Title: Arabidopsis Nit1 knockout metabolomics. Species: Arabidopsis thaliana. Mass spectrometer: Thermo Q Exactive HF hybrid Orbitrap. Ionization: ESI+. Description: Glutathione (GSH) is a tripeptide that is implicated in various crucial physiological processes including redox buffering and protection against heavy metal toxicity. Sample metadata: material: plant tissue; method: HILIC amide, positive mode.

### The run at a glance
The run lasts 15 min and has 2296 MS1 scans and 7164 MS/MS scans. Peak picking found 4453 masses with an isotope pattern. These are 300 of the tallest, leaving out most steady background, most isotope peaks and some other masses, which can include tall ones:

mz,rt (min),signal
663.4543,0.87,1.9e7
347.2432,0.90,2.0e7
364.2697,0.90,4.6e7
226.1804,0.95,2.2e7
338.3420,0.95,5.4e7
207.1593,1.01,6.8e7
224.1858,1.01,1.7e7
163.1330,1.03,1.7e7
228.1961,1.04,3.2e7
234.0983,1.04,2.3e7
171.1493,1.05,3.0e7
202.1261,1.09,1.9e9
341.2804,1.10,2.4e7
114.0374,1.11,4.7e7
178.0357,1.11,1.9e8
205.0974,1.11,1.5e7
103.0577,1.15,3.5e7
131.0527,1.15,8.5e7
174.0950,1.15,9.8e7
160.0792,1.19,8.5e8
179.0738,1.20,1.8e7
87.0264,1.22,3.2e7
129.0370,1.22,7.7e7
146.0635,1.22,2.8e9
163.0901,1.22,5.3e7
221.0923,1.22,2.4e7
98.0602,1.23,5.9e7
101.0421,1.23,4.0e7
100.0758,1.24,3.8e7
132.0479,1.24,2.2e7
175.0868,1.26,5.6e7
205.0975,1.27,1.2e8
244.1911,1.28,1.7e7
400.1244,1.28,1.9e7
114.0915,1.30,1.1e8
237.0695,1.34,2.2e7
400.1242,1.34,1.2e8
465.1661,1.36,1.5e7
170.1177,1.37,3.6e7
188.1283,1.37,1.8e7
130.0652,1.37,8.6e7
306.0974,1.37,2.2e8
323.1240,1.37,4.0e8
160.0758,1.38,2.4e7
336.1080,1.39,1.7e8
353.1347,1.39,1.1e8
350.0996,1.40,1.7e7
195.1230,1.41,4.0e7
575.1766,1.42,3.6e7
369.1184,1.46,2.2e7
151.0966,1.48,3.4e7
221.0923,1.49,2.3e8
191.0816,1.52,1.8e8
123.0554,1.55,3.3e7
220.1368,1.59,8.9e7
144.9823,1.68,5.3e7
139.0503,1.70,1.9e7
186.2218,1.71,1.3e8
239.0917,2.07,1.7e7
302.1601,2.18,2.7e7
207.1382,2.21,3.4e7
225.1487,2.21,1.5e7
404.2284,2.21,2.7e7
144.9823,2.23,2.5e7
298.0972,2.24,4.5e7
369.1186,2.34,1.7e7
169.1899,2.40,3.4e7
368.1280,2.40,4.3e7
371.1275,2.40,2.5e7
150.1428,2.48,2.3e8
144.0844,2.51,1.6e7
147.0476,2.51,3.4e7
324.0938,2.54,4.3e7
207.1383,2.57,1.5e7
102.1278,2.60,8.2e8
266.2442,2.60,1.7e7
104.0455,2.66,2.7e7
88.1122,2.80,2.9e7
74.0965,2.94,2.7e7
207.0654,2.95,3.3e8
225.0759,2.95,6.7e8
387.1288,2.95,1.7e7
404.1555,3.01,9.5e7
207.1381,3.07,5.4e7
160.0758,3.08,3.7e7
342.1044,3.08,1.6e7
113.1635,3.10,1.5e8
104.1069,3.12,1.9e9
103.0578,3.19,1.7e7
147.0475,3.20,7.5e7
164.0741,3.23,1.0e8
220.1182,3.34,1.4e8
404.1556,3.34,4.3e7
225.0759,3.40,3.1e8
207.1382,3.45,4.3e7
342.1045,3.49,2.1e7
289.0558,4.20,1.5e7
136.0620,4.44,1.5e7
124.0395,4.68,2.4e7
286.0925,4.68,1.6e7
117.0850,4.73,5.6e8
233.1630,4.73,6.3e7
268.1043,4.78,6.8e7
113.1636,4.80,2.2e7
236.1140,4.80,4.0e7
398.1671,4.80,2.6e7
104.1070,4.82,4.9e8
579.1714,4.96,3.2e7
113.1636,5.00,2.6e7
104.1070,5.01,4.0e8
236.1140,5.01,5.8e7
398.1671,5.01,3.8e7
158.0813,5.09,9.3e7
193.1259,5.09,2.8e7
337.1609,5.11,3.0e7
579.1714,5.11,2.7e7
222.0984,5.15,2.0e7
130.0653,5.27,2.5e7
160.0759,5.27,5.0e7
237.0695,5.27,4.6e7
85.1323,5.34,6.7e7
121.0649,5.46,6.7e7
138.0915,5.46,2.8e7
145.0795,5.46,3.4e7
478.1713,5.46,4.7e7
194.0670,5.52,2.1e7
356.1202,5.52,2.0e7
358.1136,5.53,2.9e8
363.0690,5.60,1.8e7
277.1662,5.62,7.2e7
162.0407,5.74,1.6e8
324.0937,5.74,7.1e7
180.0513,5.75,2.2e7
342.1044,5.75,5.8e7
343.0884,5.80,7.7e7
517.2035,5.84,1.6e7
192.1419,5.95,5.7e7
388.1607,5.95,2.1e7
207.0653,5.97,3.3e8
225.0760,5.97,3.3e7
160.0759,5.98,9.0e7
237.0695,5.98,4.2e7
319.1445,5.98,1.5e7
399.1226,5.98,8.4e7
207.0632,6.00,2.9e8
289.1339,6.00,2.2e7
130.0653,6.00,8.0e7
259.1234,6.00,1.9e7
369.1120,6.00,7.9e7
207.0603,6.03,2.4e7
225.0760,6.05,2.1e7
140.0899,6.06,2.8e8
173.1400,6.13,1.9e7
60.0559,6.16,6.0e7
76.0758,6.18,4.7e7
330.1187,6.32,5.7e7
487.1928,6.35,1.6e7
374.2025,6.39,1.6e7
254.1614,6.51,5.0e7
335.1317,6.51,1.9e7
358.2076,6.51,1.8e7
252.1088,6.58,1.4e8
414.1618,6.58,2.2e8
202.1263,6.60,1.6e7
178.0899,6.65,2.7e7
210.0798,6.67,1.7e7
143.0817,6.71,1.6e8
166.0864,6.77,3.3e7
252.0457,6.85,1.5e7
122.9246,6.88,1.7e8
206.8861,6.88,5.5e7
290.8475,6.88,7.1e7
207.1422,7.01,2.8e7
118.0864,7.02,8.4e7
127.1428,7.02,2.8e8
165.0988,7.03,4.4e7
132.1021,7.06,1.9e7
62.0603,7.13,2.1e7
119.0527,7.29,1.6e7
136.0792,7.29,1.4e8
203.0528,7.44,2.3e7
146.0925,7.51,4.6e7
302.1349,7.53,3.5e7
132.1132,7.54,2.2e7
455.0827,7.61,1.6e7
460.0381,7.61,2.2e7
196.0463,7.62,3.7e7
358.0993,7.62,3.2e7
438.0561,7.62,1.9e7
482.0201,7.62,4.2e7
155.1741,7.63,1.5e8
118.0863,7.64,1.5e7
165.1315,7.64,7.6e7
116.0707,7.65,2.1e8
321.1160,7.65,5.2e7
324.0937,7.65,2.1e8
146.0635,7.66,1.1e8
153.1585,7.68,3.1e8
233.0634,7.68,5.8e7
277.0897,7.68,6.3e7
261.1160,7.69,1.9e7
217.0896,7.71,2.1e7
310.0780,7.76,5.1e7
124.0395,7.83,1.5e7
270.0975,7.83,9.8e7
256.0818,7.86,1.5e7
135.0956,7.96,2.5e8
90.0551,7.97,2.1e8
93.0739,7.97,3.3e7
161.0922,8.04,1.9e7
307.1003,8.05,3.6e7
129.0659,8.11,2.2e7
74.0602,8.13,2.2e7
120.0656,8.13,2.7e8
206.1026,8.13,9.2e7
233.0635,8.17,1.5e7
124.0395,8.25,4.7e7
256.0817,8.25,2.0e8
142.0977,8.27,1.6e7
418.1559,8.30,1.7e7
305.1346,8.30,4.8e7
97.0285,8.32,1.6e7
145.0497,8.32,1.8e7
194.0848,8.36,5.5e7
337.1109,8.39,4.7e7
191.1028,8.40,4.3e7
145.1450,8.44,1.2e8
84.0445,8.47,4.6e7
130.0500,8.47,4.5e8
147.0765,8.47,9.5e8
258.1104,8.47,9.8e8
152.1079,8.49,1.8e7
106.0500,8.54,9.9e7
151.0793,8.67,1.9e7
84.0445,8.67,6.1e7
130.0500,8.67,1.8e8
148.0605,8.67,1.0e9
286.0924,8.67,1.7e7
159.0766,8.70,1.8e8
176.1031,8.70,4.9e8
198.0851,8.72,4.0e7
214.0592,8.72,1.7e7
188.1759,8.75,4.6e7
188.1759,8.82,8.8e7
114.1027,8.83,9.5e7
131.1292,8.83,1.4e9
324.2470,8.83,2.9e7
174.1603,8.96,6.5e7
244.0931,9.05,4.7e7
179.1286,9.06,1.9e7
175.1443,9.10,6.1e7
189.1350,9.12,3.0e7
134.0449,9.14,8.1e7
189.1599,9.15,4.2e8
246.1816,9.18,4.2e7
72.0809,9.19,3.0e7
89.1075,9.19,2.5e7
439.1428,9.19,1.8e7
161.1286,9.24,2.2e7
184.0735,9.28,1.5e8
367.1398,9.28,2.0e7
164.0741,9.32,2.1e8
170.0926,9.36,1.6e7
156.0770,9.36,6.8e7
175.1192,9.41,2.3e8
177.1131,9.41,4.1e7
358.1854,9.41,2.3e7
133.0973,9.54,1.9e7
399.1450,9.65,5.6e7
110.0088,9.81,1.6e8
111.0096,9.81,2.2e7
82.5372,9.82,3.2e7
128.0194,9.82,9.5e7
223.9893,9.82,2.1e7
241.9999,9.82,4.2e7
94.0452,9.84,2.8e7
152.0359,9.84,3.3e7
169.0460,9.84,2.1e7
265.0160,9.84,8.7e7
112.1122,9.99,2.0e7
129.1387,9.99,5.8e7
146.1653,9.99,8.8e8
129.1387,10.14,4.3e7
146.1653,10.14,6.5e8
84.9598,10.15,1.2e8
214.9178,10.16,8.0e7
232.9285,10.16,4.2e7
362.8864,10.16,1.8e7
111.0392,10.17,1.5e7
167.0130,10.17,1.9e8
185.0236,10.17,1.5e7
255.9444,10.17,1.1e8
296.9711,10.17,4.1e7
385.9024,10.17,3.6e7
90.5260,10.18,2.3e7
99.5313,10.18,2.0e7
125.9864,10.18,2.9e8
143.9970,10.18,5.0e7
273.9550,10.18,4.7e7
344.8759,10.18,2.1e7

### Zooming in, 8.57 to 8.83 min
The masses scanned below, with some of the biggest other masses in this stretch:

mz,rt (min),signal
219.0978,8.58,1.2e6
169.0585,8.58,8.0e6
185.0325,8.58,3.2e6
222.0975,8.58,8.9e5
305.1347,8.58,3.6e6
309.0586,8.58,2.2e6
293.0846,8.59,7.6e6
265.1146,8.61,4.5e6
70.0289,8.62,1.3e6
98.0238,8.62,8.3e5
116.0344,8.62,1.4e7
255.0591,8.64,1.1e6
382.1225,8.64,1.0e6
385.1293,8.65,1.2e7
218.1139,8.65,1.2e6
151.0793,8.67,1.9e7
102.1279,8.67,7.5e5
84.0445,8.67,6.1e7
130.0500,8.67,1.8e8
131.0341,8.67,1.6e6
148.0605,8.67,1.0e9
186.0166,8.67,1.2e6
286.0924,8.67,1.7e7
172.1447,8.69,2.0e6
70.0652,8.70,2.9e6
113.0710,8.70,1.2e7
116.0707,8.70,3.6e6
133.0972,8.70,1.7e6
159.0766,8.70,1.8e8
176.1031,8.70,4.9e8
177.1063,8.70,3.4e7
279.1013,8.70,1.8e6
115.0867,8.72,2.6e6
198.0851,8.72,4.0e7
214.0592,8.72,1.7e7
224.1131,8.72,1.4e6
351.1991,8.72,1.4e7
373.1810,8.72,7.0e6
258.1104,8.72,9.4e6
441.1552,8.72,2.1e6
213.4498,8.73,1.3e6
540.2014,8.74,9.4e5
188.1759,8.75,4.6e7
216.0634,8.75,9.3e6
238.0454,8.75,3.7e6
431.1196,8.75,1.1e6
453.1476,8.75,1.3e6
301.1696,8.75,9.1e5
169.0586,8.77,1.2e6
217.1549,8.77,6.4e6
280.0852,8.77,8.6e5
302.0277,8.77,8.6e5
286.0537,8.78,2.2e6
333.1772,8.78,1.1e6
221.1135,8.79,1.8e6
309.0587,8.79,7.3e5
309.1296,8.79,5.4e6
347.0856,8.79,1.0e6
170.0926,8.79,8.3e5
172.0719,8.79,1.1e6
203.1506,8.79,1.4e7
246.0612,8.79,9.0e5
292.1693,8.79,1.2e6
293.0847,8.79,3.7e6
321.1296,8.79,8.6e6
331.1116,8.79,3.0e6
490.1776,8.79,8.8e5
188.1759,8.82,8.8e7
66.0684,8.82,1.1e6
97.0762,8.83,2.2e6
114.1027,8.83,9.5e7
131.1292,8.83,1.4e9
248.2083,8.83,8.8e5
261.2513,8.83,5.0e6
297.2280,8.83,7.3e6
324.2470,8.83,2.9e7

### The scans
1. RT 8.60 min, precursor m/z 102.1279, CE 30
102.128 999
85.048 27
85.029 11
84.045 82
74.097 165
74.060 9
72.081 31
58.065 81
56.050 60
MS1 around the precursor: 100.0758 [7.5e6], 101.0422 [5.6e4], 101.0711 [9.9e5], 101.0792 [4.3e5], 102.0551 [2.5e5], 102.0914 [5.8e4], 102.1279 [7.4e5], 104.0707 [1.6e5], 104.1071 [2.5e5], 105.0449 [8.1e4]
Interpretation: Likely Triethylamine, CCN(CC)CC (C6H15N, [M+H]+). (p = 0.78). Likely class: Organonitrogen compounds.
Peak assignments:
- 102.128 C6H16N+ (precursor)
- 74.097 C4H12N+
- 72.081 C4H10N+
- 58.065 C3H8N+
Ranked candidates for C6H15N [M+H]+:
- Triethylamine, CCN(CC)CC, p=78%
- other, p=22%

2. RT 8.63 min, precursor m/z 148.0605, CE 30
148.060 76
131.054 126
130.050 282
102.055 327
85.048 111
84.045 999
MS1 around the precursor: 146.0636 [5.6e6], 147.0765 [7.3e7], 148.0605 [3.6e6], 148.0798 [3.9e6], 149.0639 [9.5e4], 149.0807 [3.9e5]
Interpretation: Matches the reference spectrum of glutamic acid. Formula C5H9NO4, ion [M+H]+, structure NC(CCC(=O)O)C(=O)O. (Organic acids and derivatives > Carboxylic acids and derivatives).
Peak assignments:
- 148.060 C5H10NO4+ (precursor)
- 130.050 C5H8NO3+
- 102.055 C4H8NO2+
- 84.045 C4H6NO+

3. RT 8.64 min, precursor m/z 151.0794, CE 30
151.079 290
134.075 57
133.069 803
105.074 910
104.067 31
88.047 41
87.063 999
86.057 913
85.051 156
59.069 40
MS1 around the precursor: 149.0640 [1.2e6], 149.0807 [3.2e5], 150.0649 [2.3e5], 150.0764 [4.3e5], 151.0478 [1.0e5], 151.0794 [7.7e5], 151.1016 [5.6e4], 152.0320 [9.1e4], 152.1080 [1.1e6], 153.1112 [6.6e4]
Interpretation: Losses from the precursor: H2O to 133.069, CH2O2 to 105.074, CH2O2 + H2O to 87.063.

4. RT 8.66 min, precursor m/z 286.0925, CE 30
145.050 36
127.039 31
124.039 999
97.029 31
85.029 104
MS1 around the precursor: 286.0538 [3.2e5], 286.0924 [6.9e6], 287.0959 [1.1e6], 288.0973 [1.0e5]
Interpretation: The ion is C12H16NO7+. (p = 1.00).
Peak assignments:
- 124.039 C6H6NO2+
- 85.029 C4H5O2+
Ranked candidates for C12H16NO7 [M]+:
- N-Glucosylnicotinate, O=C(O)c1ccc[n+](C2OC(CO)C(O)C(O)C2O)c1, p=41%
- other, p=59%

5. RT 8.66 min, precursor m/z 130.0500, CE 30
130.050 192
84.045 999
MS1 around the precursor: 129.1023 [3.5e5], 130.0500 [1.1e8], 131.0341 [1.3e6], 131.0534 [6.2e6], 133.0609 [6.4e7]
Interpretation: Appears at about the same time as scan 2, and together they fit one molecule, C5H9NO4, as [M+H]+ there and [M+H-H2O]+ here. So this ion is probably C5H8NO3+.
Peak assignments:
- 130.050 C5H8NO3+ (precursor)
- 84.045 C4H6NO+
Ranked candidates for C5H7NO3 [M+H]+:
- Pyroglutamic acid, O=C1CCC(C(=O)O)N1, p=15%
- 2-methyl-4-oxoazetidine-2-carboxylic acid, CC1(C(=O)O)CC(=O)N1, p=5%
- other, p=80%

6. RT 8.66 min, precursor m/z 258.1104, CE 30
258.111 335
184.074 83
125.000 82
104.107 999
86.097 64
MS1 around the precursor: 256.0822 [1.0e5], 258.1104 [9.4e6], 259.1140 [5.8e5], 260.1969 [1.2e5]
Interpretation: [M]+, C8H21NO6P, C[N+](C)(C)CCOP(=O)(O)OCC(O)CO, Glycero-3-phosphocholine [level 2] No standard was run, so an isomer is possible.
Peak assignments:
- 258.111 C8H21NO6P+ (precursor)
- 184.074 C5H15NO4P+
- 125.000 C2H6O4P+
- 104.107 C5H14NO+
- 86.097 C5H12N+

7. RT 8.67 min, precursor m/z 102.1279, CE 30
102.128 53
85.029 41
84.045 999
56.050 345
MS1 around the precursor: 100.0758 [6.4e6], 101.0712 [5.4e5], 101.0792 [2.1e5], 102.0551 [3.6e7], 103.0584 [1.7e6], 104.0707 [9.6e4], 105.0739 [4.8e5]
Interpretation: The ion is C6H16N+. Some main peaks are unassigned, so the spectrum may be mixed. The spectrum may be mixed.

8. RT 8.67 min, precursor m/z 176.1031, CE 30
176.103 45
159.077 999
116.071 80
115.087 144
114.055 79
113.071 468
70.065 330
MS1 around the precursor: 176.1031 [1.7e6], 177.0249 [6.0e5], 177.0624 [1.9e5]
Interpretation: Citrulline, C6H13N3O3, [M+H]+, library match (level 2). SMILES N(CCCC(N)C(=O)O)C(N)=O.
Peak assignments:
- 176.103 C6H14N3O3+ (precursor)
- 159.077 C6H11N2O3+
- 116.071 C5H10NO2+ (*CCCC(N)C(=O)O)
- 115.087 C5H11N2O+
- 114.055 C5H8NO2+
- 113.071 C5H9N2O+
- 70.065 C4H8N+

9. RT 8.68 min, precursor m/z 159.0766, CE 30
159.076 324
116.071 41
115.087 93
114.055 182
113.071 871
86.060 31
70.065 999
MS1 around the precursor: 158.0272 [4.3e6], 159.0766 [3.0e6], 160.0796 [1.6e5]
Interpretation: Comes out with scan 8, and together they fit one molecule, C6H13N3O3, as [M+H]+ there and [M+H-NH3]+ here. That would make the ion C6H11N2O3+.
Peak assignments:
- 159.076 C6H11N2O3+ (precursor)
- 116.071 C5H10NO2+
- 115.087 C5H11N2O+
- 114.055 C5H8NO2+
- 113.071 C5H9N2O+
- 70.065 C4H8N+

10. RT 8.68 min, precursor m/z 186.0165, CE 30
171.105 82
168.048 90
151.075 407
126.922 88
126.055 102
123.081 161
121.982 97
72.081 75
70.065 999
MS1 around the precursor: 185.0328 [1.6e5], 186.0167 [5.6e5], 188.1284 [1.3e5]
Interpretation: Comes out with scan 2, and together they fit one molecule, C5H9NO4, as [M+H]+ there and [M+K]+ here. Likely glutamic acid, NC(CCC(=O)O)C(=O)O (C5H9NO4, [M+K]+). (p = 0.86) Likely class: Carboxylic acids and derivatives. This ion alone may not settle the call.

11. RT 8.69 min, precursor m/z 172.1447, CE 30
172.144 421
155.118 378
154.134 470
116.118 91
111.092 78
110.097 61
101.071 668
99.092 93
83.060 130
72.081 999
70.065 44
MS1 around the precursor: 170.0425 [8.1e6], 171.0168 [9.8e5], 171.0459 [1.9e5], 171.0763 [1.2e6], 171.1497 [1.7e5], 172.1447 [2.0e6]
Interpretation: The ion is C8H18N3O+. (p = 0.99).
Peak assignments:
- 172.144 C8H18N3O+ (precursor)
- 155.118 C8H15N2O+
- 154.134 C8H16N3+
- 116.118 C5H14N3+
- 111.092 C6H11N2+
- 110.097 C7H12N+
- 101.071 C4H9N2O+
- 99.092 C5H11N2+
- 83.060 C4H7N2+
- 72.081 C4H10N+
- 70.065 C4H8N+

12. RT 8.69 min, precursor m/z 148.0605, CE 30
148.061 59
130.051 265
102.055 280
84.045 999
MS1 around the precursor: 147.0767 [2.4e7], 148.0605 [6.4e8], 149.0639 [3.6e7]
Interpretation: Best structure, with high confidence: glutamic acid, NC(CCC(=O)O)C(=O)O (C5H9NO4, [M+H]+). (p = 0.94). Likely class: Carboxylic acids and derivatives.
Peak assignments:
- 148.061 C5H10NO4+ (precursor)
- 130.051 C5H8NO3+
- 102.055 C4H8NO2+
- 84.045 C4H6NO+
Ranked candidates for C5H9NO4 [M+H]+:
- glutamic acid, NC(CCC(=O)O)C(=O)O, p=94%
- other, p=6%

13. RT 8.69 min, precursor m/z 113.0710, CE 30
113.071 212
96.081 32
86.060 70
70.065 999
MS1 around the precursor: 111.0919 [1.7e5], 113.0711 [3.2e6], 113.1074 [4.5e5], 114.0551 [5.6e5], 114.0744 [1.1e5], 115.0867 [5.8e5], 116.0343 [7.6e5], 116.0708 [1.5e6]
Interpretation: Comes out with scan 8, whose fragments include this mass, so it may be a piece formed before the scan. Without that clue: The ion is C5H9N2O+. May be an in-source fragment. (p = 1.00).
Peak assignments:
- 113.071 C5H9N2O+ (precursor)
- 86.060 C4H8NO+
- 70.065 C4H8N+

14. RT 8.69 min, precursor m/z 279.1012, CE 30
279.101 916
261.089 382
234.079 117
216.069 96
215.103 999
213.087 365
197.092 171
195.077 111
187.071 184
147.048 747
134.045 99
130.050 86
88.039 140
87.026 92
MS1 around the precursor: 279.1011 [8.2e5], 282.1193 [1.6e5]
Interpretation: Ion C10H19N2O5S+, likely [M+H]+ of C10H18N2O5S; structure open. (p = 0.76).
Peak assignments:
- 279.101 C10H19N2O5S+ (precursor)
- 234.079 C9H16NO4S+
- 216.069 C9H14NO3S+
- 215.103 C9H15N2O4+
- 213.087 C9H13N2O4+
- 197.092 C9H13N2O3+
- 195.077 C9H11N2O3+
- 187.071 C7H11N2O4+
- 147.048 C6H11O2S+
- 134.045 C4H8NO4+
- 130.050 C5H8NO3+
- 88.039 C3H6NO2+
- 87.026 C4H7S+

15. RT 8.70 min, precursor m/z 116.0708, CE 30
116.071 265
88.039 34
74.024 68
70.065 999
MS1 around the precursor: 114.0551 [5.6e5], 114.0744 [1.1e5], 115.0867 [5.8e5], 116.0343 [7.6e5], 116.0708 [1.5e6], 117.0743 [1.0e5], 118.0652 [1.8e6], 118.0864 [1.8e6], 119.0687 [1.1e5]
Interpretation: The ion is C5H10NO2+. May be an in-source fragment. (p = 1.00).
Peak assignments:
- 116.071 C5H10NO2+ (precursor)
- 74.024 C2H4NO2+
- 70.065 C4H8N+

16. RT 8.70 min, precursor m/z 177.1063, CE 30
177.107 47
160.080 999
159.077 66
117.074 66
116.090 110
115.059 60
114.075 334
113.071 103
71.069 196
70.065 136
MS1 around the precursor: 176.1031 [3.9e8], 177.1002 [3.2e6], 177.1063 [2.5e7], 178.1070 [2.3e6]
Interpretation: The ion is C6H14N3O3+. The selected precursor is its M+1 isotope peak.

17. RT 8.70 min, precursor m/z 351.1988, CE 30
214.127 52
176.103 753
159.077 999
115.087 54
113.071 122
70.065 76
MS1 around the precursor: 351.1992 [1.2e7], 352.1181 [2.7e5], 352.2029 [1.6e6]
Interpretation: Comes out with scan 8, and the two masses fit one molecule, C6H13N3O3, as [M+H]+ there and [2M+H]+ here. The ion is then C12H27N6O6+.
Peak assignments:
- 176.103 C6H14N3O3+
- 159.077 C6H11N2O3+
- 115.087 C5H11N2O+
- 113.071 C5H9N2O+
- 70.065 C4H8N+

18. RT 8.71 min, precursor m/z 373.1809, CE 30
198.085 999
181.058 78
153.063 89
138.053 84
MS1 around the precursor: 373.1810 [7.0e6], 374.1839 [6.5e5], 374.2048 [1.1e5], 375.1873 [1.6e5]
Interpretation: Appears at about the same time as scan 8, and the two masses fit one molecule, C6H13N3O3, as [M+H]+ there and [2M+Na]+ here. That would make the ion C12H26N6NaO6+.
Peak assignments:
- 198.085 C6H13N3NaO3+
- 181.058 C6H10N2NaO3+
- 153.063 C5H10N2NaO2+
- 138.053 C5H9NNaO2+

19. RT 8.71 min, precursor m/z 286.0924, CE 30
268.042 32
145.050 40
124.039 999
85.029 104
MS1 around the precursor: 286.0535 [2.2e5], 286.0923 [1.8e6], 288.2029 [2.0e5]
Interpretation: The ion is C12H16NO7+. (p = 1.00).
Peak assignments:
- 145.050 C6H9O4+
- 124.039 C6H6NO2+
- 85.029 C4H5O2+

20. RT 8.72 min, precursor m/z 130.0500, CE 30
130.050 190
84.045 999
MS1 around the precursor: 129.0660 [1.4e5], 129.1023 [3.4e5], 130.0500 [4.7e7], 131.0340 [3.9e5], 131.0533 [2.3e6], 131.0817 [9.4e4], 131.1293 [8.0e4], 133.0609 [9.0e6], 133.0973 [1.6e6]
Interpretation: Comes out with scan 2, and together they fit one molecule, C5H9NO4, as [M+H]+ there and [M+H-H2O]+ here. So this ion is probably C5H8NO3+.
Peak assignments:
- 130.050 C5H8NO3+ (precursor)
- 84.045 C4H6NO+
Ranked candidates for C5H7NO3 [M+H]+:
- Pyroglutamic acid, O=C1CCC(C(=O)O)N1, p=26%
- other, p=74%

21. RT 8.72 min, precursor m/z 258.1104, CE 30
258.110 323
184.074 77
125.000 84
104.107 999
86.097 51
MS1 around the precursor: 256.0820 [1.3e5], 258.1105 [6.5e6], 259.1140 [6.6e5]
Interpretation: [M]+ of Glycero-3-phosphocholine (C8H21NO6P); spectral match. C[N+](C)(C)CCOP(=O)(O)OCC(O)CO A positional isomer or stereoisomer could give the same spectrum.
Peak assignments:
- 258.110 C8H21NO6P+ (precursor)
- 184.074 C5H15NO4P+
- 125.000 C2H6O4P+
- 104.107 C5H14NO+
- 86.097 C5H12N+

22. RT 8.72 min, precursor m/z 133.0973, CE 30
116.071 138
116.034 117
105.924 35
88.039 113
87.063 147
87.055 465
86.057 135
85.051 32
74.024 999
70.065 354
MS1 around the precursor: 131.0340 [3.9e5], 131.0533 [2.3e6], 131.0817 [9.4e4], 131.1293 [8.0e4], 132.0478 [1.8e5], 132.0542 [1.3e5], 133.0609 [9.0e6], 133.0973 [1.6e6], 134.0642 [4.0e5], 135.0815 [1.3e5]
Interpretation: The ion is C5H13N2O2+. (p = 1.00).
Peak assignments:
- 116.071 C5H10NO2+
- 88.039 C3H6NO2+
- 87.055 C3H7N2O+
- 74.024 C2H4NO2+
- 70.065 C4H8N+
Ranked candidates for C5H12N2O2 [M+H]+:
- 2,4-diaminopentanoic acid, CC(N)CC(N)C(=O)O, p=12%
- Ornithine, NCCCC(N)C(=O)O, p=4%
- other, p=84%

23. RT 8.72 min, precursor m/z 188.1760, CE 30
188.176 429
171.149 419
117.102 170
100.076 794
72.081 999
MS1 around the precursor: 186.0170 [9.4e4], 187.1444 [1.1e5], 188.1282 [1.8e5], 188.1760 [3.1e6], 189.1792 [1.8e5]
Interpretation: [M+H]+ of C9H21N3O; best candidate, uncertain: N1-Acetylspermidine, CC(=O)NCCCNCCCCN. (p = 0.52). Likely class: Carboximidic acids and derivatives.
Peak assignments:
- 188.176 C9H22N3O+ (precursor)
- 171.149 C9H19N2O+
- 117.102 C5H13N2O+
- 100.076 C5H10NO+
- 72.081 C4H10N+
Ranked candidates for C9H21N3O [M+H]+:
- N1-Acetylspermidine, CC(=O)NCCCNCCCCN, p=52%
- N8-Acetylspermidine, CC(=O)NCCCCNCCCN, p=6%
- other, p=42%

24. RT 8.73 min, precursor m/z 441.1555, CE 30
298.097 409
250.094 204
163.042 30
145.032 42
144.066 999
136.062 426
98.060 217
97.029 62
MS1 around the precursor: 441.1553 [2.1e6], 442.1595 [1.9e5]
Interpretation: [M]+ of C17H25N6O6S; best candidate, uncertain: CC(=O)NC(CC[S+](C)CC1OC(n2cnc3c(N)ncnc32)C(O)C1O)C(=O)O. (p = 0.68). Likely class: 5'-deoxyribonucleosides.
Peak assignments:
- 298.097 C11H16N5O3S+
- 250.094 C10H12N5O3+
- 145.032 C6H9O2S+
- 144.066 C6H10NO3+
- 136.062 C5H6N5+
- 98.060 C5H8NO+
- 97.029 C5H5O2+
Ranked candidates for C17H25N6O6S [M]+:
- CC(=O)NC(CC[S+](C)CC1OC(n2cnc3c(N)ncnc32)C(O)C1O)C(=O)O, p=68%
- C[S+](CCCC(=O)NCC(=O)O)CC1OC(n2cnc3c(N)ncnc32)C(O)C1O (in silico), p=3%
- other, p=29%

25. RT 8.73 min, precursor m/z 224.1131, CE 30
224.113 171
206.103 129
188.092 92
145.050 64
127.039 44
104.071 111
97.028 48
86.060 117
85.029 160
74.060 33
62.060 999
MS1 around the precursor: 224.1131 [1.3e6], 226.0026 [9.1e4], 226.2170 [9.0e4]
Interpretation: The ion is C8H18NO6+. (p = 1.00). Likely class: Organooxygen compounds.
Peak assignments:
- 224.113 C8H18NO6+ (precursor)
- 206.103 C8H16NO5+
- 188.092 C8H14NO4+
- 145.050 C6H9O4+
- 127.039 C6H7O3+
- 104.071 C4H10NO2+
- 97.028 C5H5O2+
- 86.060 C4H8NO+
- 85.029 C4H5O2+
- 62.060 C2H8NO+

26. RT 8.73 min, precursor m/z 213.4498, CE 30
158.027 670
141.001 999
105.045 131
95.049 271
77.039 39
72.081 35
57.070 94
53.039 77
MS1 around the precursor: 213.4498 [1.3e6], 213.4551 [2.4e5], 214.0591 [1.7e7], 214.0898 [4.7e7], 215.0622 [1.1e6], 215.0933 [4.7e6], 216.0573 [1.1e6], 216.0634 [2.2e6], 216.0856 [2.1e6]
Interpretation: Not annotated.

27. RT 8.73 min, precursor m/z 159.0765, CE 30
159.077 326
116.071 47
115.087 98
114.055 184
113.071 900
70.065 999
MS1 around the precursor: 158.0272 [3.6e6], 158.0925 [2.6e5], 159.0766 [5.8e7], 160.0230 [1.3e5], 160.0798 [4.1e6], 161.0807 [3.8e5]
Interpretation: Elutes with scan 8, and the two masses fit one molecule, C6H13N3O3, as [M+H]+ there and [M+H-NH3]+ here. That would make the ion C6H11N2O3+.
Peak assignments:
- 159.077 C6H11N2O3+ (precursor)
- 116.071 C5H10NO2+
- 115.087 C5H11N2O+
- 114.055 C5H8NO2+
- 113.071 C5H9N2O+
- 70.065 C4H8N+

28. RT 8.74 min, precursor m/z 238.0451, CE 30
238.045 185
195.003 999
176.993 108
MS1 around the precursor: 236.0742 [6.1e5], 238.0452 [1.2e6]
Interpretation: [M+Na]+ of C5H14NO6P; best candidate, uncertain: glycerol-3-phosphoethanolamine, NCCOP(=O)(O)OCC(O)CO. (p = 0.61). Likely class: Glycerophospholipids.
Peak assignments:
- 238.045 C5H14NNaO6P+ (precursor)
- 195.003 C3H9NaO6P+
- 176.993 C3H7NaO5P+
Ranked candidates for C5H14NO6P [M+Na]+:
- glycerol-3-phosphoethanolamine, NCCOP(=O)(O)OCC(O)CO, p=61%
- other, p=39%

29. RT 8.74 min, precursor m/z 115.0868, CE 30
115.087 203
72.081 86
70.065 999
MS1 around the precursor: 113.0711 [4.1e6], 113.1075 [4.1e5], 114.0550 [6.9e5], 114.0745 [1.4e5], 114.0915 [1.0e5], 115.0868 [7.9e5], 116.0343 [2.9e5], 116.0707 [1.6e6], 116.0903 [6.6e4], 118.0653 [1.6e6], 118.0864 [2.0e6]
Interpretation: Comes out with scan 8, whose fragments include this mass, so it may be a piece formed before the scan. Going by this scan only: The ion is C5H11N2O+. May be an in-source fragment. (p = 1.00).
Peak assignments:
- 115.087 C5H11N2O+ (precursor)
- 72.081 C4H10N+
- 70.065 C4H8N+

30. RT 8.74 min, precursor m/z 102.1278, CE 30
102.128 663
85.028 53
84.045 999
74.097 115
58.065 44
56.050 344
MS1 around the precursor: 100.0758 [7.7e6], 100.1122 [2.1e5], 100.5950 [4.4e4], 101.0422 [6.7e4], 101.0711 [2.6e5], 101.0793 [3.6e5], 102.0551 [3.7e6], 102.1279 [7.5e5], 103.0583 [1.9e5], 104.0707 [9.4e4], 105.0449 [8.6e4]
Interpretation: The ion is C6H16N+. The spectrum may be mixed.

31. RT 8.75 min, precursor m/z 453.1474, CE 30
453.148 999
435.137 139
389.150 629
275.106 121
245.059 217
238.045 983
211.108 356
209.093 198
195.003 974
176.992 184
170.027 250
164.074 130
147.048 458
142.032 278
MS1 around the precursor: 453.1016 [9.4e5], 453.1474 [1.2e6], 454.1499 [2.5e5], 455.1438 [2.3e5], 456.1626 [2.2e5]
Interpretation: Losses from the precursor: H2O to 435.137.

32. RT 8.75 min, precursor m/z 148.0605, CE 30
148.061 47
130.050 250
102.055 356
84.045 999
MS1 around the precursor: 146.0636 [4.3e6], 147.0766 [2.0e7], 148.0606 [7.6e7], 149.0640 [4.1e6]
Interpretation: Best structure, with high confidence: glutamic acid, NC(CCC(=O)O)C(=O)O (C5H9NO4, [M+H]+). (p = 0.93). Likely class: Carboxylic acids and derivatives.
Peak assignments:
- 148.061 C5H10NO4+ (precursor)
- 130.050 C5H8NO3+
- 102.055 C4H8NO2+
- 84.045 C4H6NO+
Ranked candidates for C5H9NO4 [M+H]+:
- glutamic acid, NC(CCC(=O)O)C(=O)O, p=93%
- other, p=7%

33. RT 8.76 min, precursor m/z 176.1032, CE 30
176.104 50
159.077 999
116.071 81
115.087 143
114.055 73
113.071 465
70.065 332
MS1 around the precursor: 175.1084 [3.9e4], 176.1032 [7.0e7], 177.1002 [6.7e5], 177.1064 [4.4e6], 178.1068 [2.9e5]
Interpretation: Putatively Citrulline (C6H13N3O3, [M+H]+): NC(=O)NCCCC(N)C(=O)O. (Organic acids and derivatives > Carboxylic acids and derivatives).
Peak assignments:
- 176.104 C6H14N3O3+ (precursor)
- 159.077 C6H11N2O3+
- 116.071 C5H10NO2+ (*CCCC(N)C(=O)O)
- 115.087 C5H11N2O+
- 114.055 C5H8NO2+
- 113.071 C5H9N2O+
- 70.065 C4H8N+

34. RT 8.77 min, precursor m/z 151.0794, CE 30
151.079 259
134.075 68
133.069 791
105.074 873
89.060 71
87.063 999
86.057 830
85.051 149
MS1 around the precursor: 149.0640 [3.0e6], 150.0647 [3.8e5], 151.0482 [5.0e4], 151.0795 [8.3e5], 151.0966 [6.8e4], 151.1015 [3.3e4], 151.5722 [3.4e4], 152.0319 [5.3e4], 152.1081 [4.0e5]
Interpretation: Losses from the precursor: H2O to 133.069, CH2O2 to 105.074, CH2O2 + H2O to 87.063. Low-mass fragments fit 89.060 C4H9O2+.

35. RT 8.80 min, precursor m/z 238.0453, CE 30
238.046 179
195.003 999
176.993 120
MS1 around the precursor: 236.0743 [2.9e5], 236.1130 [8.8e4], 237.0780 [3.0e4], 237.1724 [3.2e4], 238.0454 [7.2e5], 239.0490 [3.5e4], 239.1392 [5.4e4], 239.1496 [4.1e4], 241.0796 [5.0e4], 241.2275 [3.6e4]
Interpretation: Likely glycerol-3-phosphoethanolamine, NCCOP(=O)(O)OCC(O)CO or a close isomer (C5H14NO6P, [M+Na]+). (p = 0.72).
Peak assignments:
- 238.046 C5H14NNaO6P+ (precursor)
- 195.003 C3H9NaO6P+
- 176.993 C3H7NaO5P+
Ranked candidates for C5H14NO6P [M+Na]+:
- glycerol-3-phosphoethanolamine, NCCOP(=O)(O)OCC(O)CO, p=23%
- other, p=77%

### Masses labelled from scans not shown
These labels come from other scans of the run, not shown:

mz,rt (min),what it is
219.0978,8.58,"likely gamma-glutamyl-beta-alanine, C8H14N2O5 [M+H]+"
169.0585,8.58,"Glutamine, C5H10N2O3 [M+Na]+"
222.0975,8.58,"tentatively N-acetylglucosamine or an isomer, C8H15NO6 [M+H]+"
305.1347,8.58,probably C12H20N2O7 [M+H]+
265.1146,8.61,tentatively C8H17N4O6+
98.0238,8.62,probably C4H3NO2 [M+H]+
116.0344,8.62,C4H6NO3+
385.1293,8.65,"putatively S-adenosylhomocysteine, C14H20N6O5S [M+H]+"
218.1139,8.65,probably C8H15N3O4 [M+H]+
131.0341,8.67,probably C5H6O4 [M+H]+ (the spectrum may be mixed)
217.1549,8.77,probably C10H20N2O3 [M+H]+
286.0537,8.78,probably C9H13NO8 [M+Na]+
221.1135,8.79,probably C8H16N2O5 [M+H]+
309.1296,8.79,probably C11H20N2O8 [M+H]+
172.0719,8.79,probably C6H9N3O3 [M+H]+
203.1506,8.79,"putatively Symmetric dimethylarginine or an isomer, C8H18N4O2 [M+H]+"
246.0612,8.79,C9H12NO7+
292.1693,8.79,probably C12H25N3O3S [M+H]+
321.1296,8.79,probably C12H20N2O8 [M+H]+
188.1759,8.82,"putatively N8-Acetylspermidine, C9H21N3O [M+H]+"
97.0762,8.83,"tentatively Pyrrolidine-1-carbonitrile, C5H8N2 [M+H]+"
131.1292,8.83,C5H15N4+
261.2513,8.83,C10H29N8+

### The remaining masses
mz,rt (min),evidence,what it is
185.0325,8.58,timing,probably [M+K]+ of the molecule that gives 169.0585 (Glutamine)
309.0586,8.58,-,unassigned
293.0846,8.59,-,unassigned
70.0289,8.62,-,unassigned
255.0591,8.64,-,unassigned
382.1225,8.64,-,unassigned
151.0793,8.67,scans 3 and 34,unassigned
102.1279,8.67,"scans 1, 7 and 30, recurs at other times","likely Triethylamine, C6H15N [M+H]+, usually a lab contaminant (perhaps background, or a peak's tail)"
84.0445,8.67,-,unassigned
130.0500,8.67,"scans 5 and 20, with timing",probably [M+H-H2O]+ of the molecule that gives 148.0605 (putatively glutamic acid)
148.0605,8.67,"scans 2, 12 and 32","putatively glutamic acid, C5H9NO4 [M+H]+"
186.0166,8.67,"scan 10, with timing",probably [M+K]+ of the molecule that gives 148.0605 (putatively glutamic acid)
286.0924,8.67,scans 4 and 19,C12H16NO7+
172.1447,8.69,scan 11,C8H18N3O+
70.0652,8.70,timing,probably an in-source fragment of the molecule that gives 176.1031 (putatively Citrulline)
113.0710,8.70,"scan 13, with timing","C5H9N2O+, probably an in-source fragment of the molecule that gives 176.1031 (putatively Citrulline)"
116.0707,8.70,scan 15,C5H10NO2+
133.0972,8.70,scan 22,C5H13N2O2+
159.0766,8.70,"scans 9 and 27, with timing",probably [M+H-NH3]+ of the molecule that gives 176.1031 (putatively Citrulline)
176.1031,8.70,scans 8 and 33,"putatively Citrulline, C6H13N3O3 [M+H]+"
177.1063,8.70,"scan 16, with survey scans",probably an isotope peak of 176.1031
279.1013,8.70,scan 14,probably C10H18N2O5S [M+H]+
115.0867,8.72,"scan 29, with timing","C5H11N2O+, probably an in-source fragment of the molecule that gives 176.1031 (putatively Citrulline)"
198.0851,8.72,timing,probably [M+Na]+ of the molecule that gives 176.1031 (putatively Citrulline)
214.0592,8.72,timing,probably [M+K]+ of the molecule that gives 176.1031 (putatively Citrulline)
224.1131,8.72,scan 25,C8H18NO6+
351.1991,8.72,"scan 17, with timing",probably [2M+H]+ of the molecule that gives 176.1031 (putatively Citrulline)
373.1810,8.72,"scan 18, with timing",probably [2M+Na]+ of the molecule that gives 176.1031 (putatively Citrulline)
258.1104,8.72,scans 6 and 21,"putatively Glycero-3-phosphocholine, C8H21NO6P [M]+"
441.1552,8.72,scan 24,"tentatively CC(=O)NC(CC[S+](C)CC1OC(n2cnc3c(N)ncnc32)C(O)C1O)C(=O)O, C17H25N6O6S [M]+"
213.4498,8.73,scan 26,unassigned
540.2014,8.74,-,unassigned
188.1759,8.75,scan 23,"tentatively N1-Acetylspermidine, C9H21N3O [M+H]+"
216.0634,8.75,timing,probably [M+H]+ of the molecule that gives 238.0454 (likely glycerol-3-phosphoethanolamine or an isomer)
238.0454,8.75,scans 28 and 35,"likely glycerol-3-phosphoethanolamine or an isomer, C5H14NO6P [M+Na]+"
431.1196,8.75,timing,probably [2M+H]+ of the molecule that gives 238.0454 (likely glycerol-3-phosphoethanolamine or an isomer)
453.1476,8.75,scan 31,unassigned
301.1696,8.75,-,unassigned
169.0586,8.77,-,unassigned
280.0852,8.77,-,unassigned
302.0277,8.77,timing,probably [M+K]+ of the molecule that gives 286.0537 (C9H13NO8)
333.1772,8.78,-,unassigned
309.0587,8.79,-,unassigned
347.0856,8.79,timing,probably [M+K]+ of the molecule that gives 309.1296 (C11H20N2O8)
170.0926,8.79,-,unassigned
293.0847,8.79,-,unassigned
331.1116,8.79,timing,probably [M+Na]+ of the molecule that gives 309.1296 (C11H20N2O8)
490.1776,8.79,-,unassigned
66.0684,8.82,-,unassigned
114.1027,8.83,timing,probably [M+NH4]+ of the molecule that gives 97.0762 (tentatively Pyrrolidine-1-carbonitrile)
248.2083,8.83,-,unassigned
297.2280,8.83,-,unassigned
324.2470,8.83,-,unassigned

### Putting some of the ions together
- At 8.58 min, 2 masses probably come from one molecule, Glutamine (C5H10N2O3): 169.0585 [M+Na]+ and 185.0325 [M+K]+.
- At 8.67 min, 3 masses probably come from one molecule, putatively glutamic acid (C5H9NO4): 148.0605 [M+H]+, 186.0166 [M+K]+ and 130.0500 [M+H-H2O]+.
- At 8.70 min, 9 masses probably come from one molecule, putatively Citrulline (C6H13N3O3): 176.1031 [M+H]+, 198.0851 [M+Na]+, 214.0592 [M+K]+, 351.1991 [2M+H]+, 373.1810 [2M+Na]+, 159.0766 [M+H-NH3]+, 70.0652 fragment, 113.0710 fragment and 115.0867 fragment.
- At 8.75 min, 3 masses probably come from one molecule, likely glycerol-3-phosphoethanolamine or an isomer (C5H14NO6P): 238.0454 [M+Na]+, 216.0634 [M+H]+ and 431.1196 [2M+H]+.
- At 8.78 min, 2 masses probably come from one molecule, C9H13NO8: 286.0537 [M+Na]+ and 302.0277 [M+K]+.
- At 8.79 min, 3 masses probably come from one molecule, C11H20N2O8: 309.1296 [M+H]+, 331.1116 [M+Na]+ and 347.0856 [M+K]+.
- At 8.83 min, 2 masses probably come from one molecule, tentatively Pyrrolidine-1-carbonitrile (C5H8N2): 97.0762 [M+H]+ and 114.1027 [M+NH4]+.